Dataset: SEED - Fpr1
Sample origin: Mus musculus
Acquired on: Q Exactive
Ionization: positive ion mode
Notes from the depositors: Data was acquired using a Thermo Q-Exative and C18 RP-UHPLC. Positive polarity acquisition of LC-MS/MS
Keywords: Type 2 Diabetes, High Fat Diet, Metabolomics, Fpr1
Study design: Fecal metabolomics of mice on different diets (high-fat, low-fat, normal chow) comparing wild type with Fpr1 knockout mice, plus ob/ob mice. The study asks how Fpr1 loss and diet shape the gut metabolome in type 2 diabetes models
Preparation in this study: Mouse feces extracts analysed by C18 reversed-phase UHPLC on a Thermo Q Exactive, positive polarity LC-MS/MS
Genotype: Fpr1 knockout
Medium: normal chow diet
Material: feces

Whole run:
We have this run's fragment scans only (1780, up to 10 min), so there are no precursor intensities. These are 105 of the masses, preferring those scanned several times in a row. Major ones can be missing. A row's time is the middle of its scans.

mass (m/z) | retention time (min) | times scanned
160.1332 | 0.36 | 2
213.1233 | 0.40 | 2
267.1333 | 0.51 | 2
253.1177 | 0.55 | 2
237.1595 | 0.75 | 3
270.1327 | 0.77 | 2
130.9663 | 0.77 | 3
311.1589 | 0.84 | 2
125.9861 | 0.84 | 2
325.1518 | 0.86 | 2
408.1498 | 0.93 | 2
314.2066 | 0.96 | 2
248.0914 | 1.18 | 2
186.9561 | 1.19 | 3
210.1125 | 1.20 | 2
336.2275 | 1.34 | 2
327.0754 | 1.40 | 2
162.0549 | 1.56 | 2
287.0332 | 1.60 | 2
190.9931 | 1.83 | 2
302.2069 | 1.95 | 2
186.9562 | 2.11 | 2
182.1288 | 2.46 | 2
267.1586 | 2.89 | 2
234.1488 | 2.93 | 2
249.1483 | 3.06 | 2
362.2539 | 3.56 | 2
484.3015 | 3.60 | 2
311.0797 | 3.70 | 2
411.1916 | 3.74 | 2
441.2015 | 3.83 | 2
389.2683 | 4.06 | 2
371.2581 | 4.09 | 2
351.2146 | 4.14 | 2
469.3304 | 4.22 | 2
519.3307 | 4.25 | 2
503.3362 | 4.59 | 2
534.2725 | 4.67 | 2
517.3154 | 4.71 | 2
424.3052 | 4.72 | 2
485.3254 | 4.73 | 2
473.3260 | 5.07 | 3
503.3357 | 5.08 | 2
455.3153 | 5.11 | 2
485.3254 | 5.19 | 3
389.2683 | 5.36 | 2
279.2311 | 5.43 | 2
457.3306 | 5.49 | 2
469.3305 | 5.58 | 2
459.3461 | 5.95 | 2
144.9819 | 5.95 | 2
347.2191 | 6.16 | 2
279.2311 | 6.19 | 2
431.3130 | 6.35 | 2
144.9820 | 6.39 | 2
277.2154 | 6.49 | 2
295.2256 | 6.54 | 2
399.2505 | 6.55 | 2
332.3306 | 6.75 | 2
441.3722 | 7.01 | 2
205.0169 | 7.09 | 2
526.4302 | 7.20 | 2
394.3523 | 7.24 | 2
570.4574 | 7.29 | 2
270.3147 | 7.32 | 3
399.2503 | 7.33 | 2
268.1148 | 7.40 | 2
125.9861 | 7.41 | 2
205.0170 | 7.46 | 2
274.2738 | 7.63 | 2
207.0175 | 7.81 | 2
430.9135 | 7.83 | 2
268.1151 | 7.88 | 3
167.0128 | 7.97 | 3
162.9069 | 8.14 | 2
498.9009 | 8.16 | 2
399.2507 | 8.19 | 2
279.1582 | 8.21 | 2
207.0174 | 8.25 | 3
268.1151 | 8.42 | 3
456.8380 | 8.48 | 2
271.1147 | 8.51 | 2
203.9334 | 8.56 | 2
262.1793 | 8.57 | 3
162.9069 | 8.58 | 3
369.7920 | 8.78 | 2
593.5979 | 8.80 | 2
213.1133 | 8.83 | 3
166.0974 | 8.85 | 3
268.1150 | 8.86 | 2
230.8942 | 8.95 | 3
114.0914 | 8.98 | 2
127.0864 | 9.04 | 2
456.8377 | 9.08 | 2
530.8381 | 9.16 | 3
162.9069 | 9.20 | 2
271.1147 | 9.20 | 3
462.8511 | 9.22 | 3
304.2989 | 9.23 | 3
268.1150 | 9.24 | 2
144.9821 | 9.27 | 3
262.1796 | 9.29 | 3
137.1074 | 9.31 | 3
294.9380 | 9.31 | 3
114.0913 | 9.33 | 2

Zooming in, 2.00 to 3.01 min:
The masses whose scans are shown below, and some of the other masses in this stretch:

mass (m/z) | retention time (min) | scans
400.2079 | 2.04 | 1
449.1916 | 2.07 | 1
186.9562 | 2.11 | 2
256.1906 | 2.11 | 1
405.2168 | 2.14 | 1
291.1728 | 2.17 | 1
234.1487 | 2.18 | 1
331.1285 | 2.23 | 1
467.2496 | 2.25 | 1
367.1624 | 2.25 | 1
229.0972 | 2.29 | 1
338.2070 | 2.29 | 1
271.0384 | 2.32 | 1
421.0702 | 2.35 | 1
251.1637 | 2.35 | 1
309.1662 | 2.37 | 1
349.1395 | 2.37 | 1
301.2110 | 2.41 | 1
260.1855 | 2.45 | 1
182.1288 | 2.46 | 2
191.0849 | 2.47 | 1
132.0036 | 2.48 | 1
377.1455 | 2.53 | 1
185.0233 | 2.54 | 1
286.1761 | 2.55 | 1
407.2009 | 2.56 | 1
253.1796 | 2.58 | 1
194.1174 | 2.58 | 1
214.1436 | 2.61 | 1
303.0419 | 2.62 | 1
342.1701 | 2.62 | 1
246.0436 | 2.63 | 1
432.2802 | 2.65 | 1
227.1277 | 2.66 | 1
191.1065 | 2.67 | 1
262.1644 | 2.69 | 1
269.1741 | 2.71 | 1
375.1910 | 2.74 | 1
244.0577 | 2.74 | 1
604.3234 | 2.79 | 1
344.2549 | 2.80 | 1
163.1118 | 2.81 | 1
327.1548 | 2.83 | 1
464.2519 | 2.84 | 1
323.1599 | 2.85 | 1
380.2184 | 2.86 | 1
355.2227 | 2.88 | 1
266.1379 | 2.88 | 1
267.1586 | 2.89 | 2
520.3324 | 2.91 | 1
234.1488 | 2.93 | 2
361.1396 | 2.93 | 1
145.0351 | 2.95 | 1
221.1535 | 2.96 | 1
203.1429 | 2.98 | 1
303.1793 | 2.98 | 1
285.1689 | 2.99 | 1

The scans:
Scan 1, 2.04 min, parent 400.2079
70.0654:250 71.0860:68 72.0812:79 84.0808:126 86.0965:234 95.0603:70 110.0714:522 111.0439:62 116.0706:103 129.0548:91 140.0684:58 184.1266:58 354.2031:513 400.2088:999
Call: Tentative composition C18H30N3O7+. This ion alone may not settle the call. (p = 0.75).
Peak assignments:
- 400.2088 = C18H30N3O7+ (precursor)
- 354.2031 = C17H28N3O5+ loss of CH2O2
- 129.0548 = C6H9O3+
- 116.0706 = C5H10NO2+
- 111.0439 = C6H7O2+
- 110.0714 = C5H8N3+
- 95.0603 = C5H7N2+
- 86.0965 = C5H12N+
- 84.0808 = C5H10N+
- 72.0812 = C4H10N+
- 71.0860 = C5H11+
- 70.0654 = C4H8N+

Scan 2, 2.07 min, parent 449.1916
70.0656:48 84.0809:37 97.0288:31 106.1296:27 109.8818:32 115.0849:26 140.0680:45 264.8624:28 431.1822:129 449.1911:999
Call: Mass differences fit H2O to 431.1822. Low-mass fragments fit 97.0288 C5H5O2+, 84.0809 C5H10N+, 70.0656 C4H8N+. Often a marker: 84.0809 (lysine or pipecolate immonium), 70.0656 (proline immonium); isomers are possible.

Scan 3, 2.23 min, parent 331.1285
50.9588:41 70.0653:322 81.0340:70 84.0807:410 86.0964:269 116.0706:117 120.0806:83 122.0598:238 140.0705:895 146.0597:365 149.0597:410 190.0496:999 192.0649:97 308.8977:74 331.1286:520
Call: Tentative composition C17H19N2O5+. This ion alone may not settle the call. (p = 0.76).
Peak assignments:
- 331.1286 = C17H19N2O5+ (precursor)
- 192.0649 = C10H10NO3+
- 190.0496 = C10H8NO3+
- 149.0597 = C9H9O2+
- 146.0597 = C9H8NO+
- 140.0705 = C7H10NO2+
- 122.0598 = C7H8NO+
- 120.0806 = C8H10N+
- 116.0706 = C5H10NO2+
- 86.0964 = C5H12N+
- 84.0807 = C5H10N+
- 81.0340 = C5H5O+
- 70.0653 = C4H8N+

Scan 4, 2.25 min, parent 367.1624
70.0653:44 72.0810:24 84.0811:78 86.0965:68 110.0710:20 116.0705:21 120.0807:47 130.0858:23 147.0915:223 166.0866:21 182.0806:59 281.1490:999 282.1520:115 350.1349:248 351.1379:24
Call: Mass differences fit NH3 to 350.1349. Ranked ion formulas (unconfirmed): C19H24N2NaO4+ 0.62; C16H23N4O6+ 0.17; C16H28KN2O5+ 0.10. The first would be C19H24N2O4 as [M+Na]+. Under C19H24N2NaO4+: fragment formulas: 350.1349 C19H21NNaO4+, 281.1490 C14H21N2O4+, 182.0806 C9H12NO3+, 147.0915 C9H11N2+, 120.0807 C8H10N+, 86.0965 C5H12N+, 84.0811 C5H10N+, 70.0653 C4H8N+.

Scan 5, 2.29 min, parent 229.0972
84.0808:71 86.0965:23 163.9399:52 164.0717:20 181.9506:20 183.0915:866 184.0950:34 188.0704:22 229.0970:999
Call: Tentative composition C13H13N2O2+. (p = 0.76).
Possible structures for C13H12N2O2 [M+H]+ (probability):
- 32% CC1=NC(C(=O)O)Cc2c1[nH]c1ccccc21
- 68% not listed
Peak assignments:
- 229.0970 = C13H13N2O2+ (precursor)
- 183.0915 = C12H11N2+ loss of CH2O2

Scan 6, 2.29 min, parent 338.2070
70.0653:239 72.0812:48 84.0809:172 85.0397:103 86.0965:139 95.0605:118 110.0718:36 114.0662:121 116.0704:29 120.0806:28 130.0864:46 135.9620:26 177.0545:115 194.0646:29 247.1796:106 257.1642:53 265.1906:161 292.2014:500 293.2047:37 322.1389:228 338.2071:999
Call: Tentative composition C17H28N3O4+. (p = 0.76).
Peak assignments:
- 338.2071 = C17H28N3O4+ (precursor)
- 292.2014 = C16H26N3O2+ loss of CH2O2
- 265.1906 = C15H25N2O2+ loss of C2H3NO2
- 257.1642 = C16H21N2O+
- 247.1796 = C15H23N2O+ loss of C2H5NO3
- 177.0545 = C10H9O3+
- 130.0864 = C6H12NO2+
- 120.0806 = C8H10N+
- 114.0662 = C4H8N3O+
- 110.0718 = C5H8N3+
- 95.0605 = C5H7N2+
- 86.0965 = C5H12N+
- 85.0397 = C3H5N2O+
- 84.0809 = C5H10N+
- 72.0812 = C4H10N+
- 70.0653 = C4H8N+

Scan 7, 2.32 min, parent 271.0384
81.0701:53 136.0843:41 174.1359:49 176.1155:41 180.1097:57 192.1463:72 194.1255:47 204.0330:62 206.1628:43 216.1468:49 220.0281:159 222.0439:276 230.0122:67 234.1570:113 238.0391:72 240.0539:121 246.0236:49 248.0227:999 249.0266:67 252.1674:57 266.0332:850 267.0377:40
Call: Reads as metal adduct ion. (p = 0.66)

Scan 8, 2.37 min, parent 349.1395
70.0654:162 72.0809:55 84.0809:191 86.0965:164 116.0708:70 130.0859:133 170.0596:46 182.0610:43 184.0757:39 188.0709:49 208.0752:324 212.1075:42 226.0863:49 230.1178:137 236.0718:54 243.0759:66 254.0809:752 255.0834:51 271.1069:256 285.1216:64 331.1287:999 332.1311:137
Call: Mass differences fit H2O to 331.1287. Ranked ion formulas (unconfirmed): C17H21N2O6+ 0.84. The first would be C17H20N2O6 as [M+H]+. Under C17H21N2O6+: fragments: 331.1287 C17H19N2O5+, 271.1069 C15H15N2O3+, 254.0809 C15H12NO3+, 243.0759 C13H11N2O3+, 236.0718 C15H10NO2+, 230.1178 C14H16NO2+, 226.0863 C14H12NO2+, 212.1075 C14H14NO+, 208.0752 C14H10NO+, 188.0709 C11H10NO2+, 170.0596 C11H8NO+, 130.0859 C6H12NO2+, 116.0708 C5H10NO2+, 86.0965 C5H12N+, 84.0809 C5H10N+, 72.0809 C4H10N+, 70.0654 C4H8N+.

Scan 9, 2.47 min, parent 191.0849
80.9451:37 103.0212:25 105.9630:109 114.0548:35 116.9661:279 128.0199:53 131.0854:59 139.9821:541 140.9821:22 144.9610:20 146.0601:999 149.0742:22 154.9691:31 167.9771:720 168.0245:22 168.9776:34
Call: Tentative composition C7H15N2O2S+. The call may need more than this one scan. Some main peaks are unassigned, so the spectrum may be mixed.

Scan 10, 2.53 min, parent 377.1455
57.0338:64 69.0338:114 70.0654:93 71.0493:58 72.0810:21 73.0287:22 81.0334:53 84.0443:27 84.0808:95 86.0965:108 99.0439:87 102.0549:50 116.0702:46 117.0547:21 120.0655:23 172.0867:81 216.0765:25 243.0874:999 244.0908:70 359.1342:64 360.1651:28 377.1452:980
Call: C17H20N4O6, [M+H]+: Riboflavin or an isomer (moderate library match). OCC(O)C(O)C(O)Cn1c2nc(=O)nc(O)c-2nc2cc(C)c(C)cc21. Class: Organoheterocyclic compounds / Pteridines and derivatives.
Peak assignments:
- 377.1452 = C17H21N4O6+ (precursor)
- 359.1342 = C17H19N4O5+ loss of H2O
- 216.0765 = C11H10N3O2+
- 172.0867 = C10H10N3+
- 117.0547 = C5H9O3+
- 99.0439 = C5H7O2+
- 81.0334 = C5H5O+
- 73.0287 = C3H5O2+
- 71.0493 = C4H7O+
- 69.0338 = C4H5O+
- 57.0338 = C3H5O+

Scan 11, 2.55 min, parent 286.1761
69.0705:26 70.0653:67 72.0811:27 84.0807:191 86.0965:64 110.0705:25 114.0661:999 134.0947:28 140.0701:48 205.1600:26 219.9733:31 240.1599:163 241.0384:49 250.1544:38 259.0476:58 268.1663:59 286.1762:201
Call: Tentative composition C13H24N3O4+. This ion alone may not settle the call. (p = 0.51).
Peak assignments:
- 286.1762 = C13H24N3O4+ (precursor)
- 268.1663 = C13H22N3O3+ loss of H2O
- 140.0701 = C7H10NO2+
- 114.0661 = C4H8N3O+
- 86.0965 = C5H12N+
- 84.0807 = C5H10N+
- 70.0653 = C4H8N+

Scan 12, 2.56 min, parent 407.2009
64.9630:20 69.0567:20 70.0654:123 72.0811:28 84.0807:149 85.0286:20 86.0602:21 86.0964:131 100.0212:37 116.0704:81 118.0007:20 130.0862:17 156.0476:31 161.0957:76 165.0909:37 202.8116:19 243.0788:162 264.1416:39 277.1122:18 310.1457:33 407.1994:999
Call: Low-mass fragments fit 130.0862 C6H12NO2+, 116.0704 C5H10NO2+, 86.0964 C5H12N+, 86.0602 C4H8NO+, 85.0286 C4H5O2+, 84.0807 C5H10N+, 72.0811 C4H10N+, 70.0654 C4H8N+. Often a marker: 86.0964 (leucine or isoleucine immonium), 84.0807 (lysine or pipecolate immonium), 70.0654 (proline immonium); isomers are possible.

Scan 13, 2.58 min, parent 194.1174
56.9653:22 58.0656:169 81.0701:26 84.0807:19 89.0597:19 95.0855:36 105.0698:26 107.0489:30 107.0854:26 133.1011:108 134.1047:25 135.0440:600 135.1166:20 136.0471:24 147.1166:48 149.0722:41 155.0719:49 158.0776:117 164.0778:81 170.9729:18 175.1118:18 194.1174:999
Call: Ion formula C11H16NO2+; adduct and structure open. (p = 1.00).
Peak assignments:
- 194.1174 = C11H16NO2+ (precursor)
- 135.0440 = C8H7O2+ loss of C3H9N
- 133.1011 = C10H13+ loss of CH3NO2
- 107.0854 = C8H11+ loss of C3H5NO2
- 107.0489 = C7H7O+ loss of C4H9NO
- 105.0698 = C8H9+ loss of C3H7NO2
- 95.0855 = C7H11+ loss of C4H5NO2
- 81.0701 = C6H9+
- 58.0656 = C3H8N+

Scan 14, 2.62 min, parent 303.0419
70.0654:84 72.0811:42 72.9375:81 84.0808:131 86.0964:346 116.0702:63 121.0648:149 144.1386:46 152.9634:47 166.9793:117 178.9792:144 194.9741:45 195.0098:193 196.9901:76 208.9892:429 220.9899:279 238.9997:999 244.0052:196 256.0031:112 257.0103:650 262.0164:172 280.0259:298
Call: Reads as iron adduct ion (FeC13H15N2O3+). (p = 0.80)

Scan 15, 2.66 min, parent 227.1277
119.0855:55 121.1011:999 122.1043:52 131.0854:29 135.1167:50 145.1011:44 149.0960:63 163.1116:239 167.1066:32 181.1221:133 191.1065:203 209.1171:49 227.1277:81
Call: Ion formula C12H19O4+; adduct and structure open. (p = 1.00).
Peak assignments:
- 227.1277 = C12H19O4+ (precursor)
- 209.1171 = C12H17O3+ loss of H2O
- 191.1065 = C12H15O2+ loss of 2 H2O
- 181.1221 = C11H17O2+ loss of CH2O2
- 163.1116 = C11H15O+ loss of CH2O2 + H2O
- 149.0960 = C10H13O+ loss of C2H6O3
- 145.1011 = C11H13+
- 135.1167 = C10H15+ loss of C2H4O4
- 121.1011 = C9H13+
- 119.0855 = C9H11+

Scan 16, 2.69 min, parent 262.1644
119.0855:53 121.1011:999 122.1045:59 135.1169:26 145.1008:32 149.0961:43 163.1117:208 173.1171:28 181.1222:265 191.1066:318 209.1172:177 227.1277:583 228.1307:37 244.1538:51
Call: Ion formula C12H24NO5+; adduct and structure open. (p = 1.00).
Peak assignments:
- 244.1538 = C12H22NO4+ loss of H2O
- 227.1277 = C12H19O4+ loss of H2O + NH3
- 209.1172 = C12H17O3+ loss of 2 H2O + NH3
- 191.1066 = C12H15O2+
- 181.1222 = C11H17O2+
- 163.1117 = C11H15O+
- 149.0961 = C10H13O+
- 121.1011 = C9H13+
- 119.0855 = C9H11+

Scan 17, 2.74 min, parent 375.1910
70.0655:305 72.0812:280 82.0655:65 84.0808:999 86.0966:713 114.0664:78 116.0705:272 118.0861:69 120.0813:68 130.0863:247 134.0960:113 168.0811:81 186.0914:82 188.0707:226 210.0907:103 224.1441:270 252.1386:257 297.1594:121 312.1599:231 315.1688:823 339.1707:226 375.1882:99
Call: Likely formula C20H26N2O5 ([M+H]+, ion C20H27N2O5+). (p = 0.80).
Peak assignments:
- 375.1882 = C20H27N2O5+ (precursor)
- 339.1707 = C20H23N2O3+ loss of 2 H2O
- 315.1688 = C18H23N2O3+ loss of C2H4O2
- 312.1599 = C19H22NO3+ loss of CH5NO2
- 297.1594 = C18H21N2O2+ loss of C2H6O3
- 252.1386 = C17H18NO+
- 224.1441 = C16H18N+
- 210.0907 = C14H12NO+
- 188.0707 = C11H10NO2+
- 186.0914 = C12H12NO+
- 168.0811 = C12H10N+
- 134.0960 = C9H12N+
- 130.0863 = C6H12NO2+
- 120.0813 = C8H10N+
- 118.0861 = C5H12NO2+
- 116.0705 = C5H10NO2+
- 86.0966 = C5H12N+
- 84.0808 = C5H10N+
- 82.0655 = C5H8N+
- 72.0812 = C4H10N+
- 70.0655 = C4H8N+

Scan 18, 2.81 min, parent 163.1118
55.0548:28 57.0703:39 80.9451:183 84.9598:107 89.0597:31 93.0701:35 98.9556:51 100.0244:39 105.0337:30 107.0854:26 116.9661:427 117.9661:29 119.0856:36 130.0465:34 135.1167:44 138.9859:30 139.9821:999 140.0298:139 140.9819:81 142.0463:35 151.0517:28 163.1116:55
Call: Tentative composition C11H15O+. Some main peaks are unassigned, so the spectrum may be mixed.

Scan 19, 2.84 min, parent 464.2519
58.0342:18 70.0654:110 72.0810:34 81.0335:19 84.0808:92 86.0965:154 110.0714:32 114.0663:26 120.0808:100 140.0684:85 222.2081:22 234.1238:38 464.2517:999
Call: Tentative composition C22H34N5O6+. This scan alone may not settle the call. (p = 0.83).
Peak assignments:
- 464.2517 = C22H34N5O6+ (precursor)
- 234.1238 = C12H16N3O2+
- 140.0684 = C5H8N4O+•
- 120.0808 = C8H10N+
- 114.0663 = C4H8N3O+
- 110.0714 = C5H8N3+
- 86.0965 = C5H12N+
- 84.0808 = C5H10N+
- 81.0335 = C5H5O+
- 72.0810 = C4H10N+
- 70.0654 = C4H8N+

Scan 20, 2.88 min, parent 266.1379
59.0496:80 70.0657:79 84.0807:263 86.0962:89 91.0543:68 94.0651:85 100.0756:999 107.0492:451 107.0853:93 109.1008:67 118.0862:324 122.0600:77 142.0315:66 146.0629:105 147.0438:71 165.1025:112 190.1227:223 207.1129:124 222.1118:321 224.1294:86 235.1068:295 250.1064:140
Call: Tentative composition C14H20NO4+. This scan alone may not settle the call. (p = 0.72).
Peak assignments:
- 250.1064 = C13H16NO4+ loss of CH4
- 222.1118 = C12H16NO3+ loss of C2H4O
- 190.1227 = C12H16NO+ loss of C2H4O3
- 147.0438 = C9H7O2+
- 122.0600 = C7H8NO+
- 118.0862 = C5H12NO2+
- 109.1008 = C8H13+
- 107.0853 = C8H11+
- 107.0492 = C7H7O+
- 100.0756 = C5H10NO+
- 94.0651 = C6H8N+
- 91.0543 = C7H7+
- 86.0962 = C5H12N+
- 84.0807 = C5H10N+
- 70.0657 = C4H8N+
- 59.0496 = C3H7O+

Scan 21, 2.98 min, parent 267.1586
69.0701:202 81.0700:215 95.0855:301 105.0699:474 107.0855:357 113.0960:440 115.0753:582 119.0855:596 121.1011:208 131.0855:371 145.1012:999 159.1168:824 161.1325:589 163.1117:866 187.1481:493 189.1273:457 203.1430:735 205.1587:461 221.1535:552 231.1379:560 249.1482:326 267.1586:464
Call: Ion formula C15H23O4+; adduct and structure open. (p = 1.00).
Peak assignments:
- 267.1586 = C15H23O4+ (precursor)
- 249.1482 = C15H21O3+ loss of H2O
- 231.1379 = C15H19O2+ loss of 2 H2O
- 221.1535 = C14H21O2+ loss of CH2O2
- 205.1587 = C14H21O+ loss of CH2O3
- 203.1430 = C14H19O+ loss of CH2O2 + H2O
- 189.1273 = C13H17O+ loss of C2H6O3
- 187.1481 = C14H19+ loss of CH4O4
- 163.1117 = C11H15O+
- 161.1325 = C12H17+
- 159.1168 = C12H15+
- 145.1012 = C11H13+
- 131.0855 = C10H11+
- 121.1011 = C9H13+
- 119.0855 = C9H11+
- 115.0753 = C6H11O2+
- 113.0960 = C7H13O+
- 107.0855 = C8H11+
- 105.0699 = C8H9+
- 95.0855 = C7H11+
- 81.0700 = C6H9+
- 69.0701 = C5H9+

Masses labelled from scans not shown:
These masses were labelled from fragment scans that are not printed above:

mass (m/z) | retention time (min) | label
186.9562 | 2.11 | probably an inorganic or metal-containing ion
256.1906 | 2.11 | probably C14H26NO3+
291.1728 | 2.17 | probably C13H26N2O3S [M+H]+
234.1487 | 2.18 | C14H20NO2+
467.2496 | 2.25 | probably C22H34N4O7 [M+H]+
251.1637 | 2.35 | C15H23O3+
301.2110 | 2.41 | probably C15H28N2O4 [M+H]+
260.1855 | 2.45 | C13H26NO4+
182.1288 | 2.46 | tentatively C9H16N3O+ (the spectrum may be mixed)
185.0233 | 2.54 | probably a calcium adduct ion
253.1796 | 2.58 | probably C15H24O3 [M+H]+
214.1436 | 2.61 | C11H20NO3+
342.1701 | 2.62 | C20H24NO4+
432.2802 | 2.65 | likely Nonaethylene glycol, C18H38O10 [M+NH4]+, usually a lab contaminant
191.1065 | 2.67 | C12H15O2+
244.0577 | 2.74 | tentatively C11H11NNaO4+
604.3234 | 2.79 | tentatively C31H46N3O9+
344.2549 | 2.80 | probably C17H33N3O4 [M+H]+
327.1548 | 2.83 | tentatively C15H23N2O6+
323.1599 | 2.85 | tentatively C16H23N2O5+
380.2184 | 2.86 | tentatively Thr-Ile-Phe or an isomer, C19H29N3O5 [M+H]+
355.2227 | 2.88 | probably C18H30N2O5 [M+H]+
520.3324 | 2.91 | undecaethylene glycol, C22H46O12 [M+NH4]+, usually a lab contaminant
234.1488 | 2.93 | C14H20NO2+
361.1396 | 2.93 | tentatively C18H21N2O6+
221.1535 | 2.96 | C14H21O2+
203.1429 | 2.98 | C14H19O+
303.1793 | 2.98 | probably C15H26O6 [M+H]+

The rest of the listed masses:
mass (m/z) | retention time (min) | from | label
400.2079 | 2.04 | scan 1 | tentatively C18H30N3O7+
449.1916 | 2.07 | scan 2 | unassigned
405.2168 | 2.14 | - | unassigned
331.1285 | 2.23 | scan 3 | tentatively C17H19N2O5+
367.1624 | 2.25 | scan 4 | unassigned
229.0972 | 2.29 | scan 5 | tentatively C13H13N2O2+
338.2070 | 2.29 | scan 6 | tentatively C17H28N3O4+
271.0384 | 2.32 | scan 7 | probably a metal adduct ion
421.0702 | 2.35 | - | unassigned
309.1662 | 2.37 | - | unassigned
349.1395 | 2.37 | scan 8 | unassigned
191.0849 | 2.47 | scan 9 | tentatively C7H15N2O2S+ (the spectrum may be mixed)
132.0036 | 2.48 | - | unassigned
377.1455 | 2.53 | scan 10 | tentatively Riboflavin or an isomer, C17H20N4O6 [M+H]+
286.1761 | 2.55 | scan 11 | tentatively C13H24N3O4+
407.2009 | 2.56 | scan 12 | unassigned
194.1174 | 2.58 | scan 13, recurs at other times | C11H16NO2+ (perhaps background, or a peak's tail)
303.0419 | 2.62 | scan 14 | probably an iron adduct ion
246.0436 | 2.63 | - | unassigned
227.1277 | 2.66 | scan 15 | C12H19O4+
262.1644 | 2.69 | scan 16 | C12H24NO5+
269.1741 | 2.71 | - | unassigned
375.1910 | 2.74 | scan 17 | probably C20H26N2O5 [M+H]+
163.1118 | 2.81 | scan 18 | tentatively C11H15O+ (the spectrum may be mixed)
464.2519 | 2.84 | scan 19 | tentatively C22H34N5O6+
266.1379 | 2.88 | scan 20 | tentatively C14H20NO4+
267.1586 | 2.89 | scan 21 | C15H23O4+
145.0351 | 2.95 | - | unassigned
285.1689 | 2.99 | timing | probably [M+H-H2O]+ of the molecule that gives 303.1793 (C15H26O6)

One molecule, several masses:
- At 2.98 min, 2 masses probably come from one molecule, C15H26O6: 303.1793 [M+H]+ and 285.1689 [M+H-H2O]+.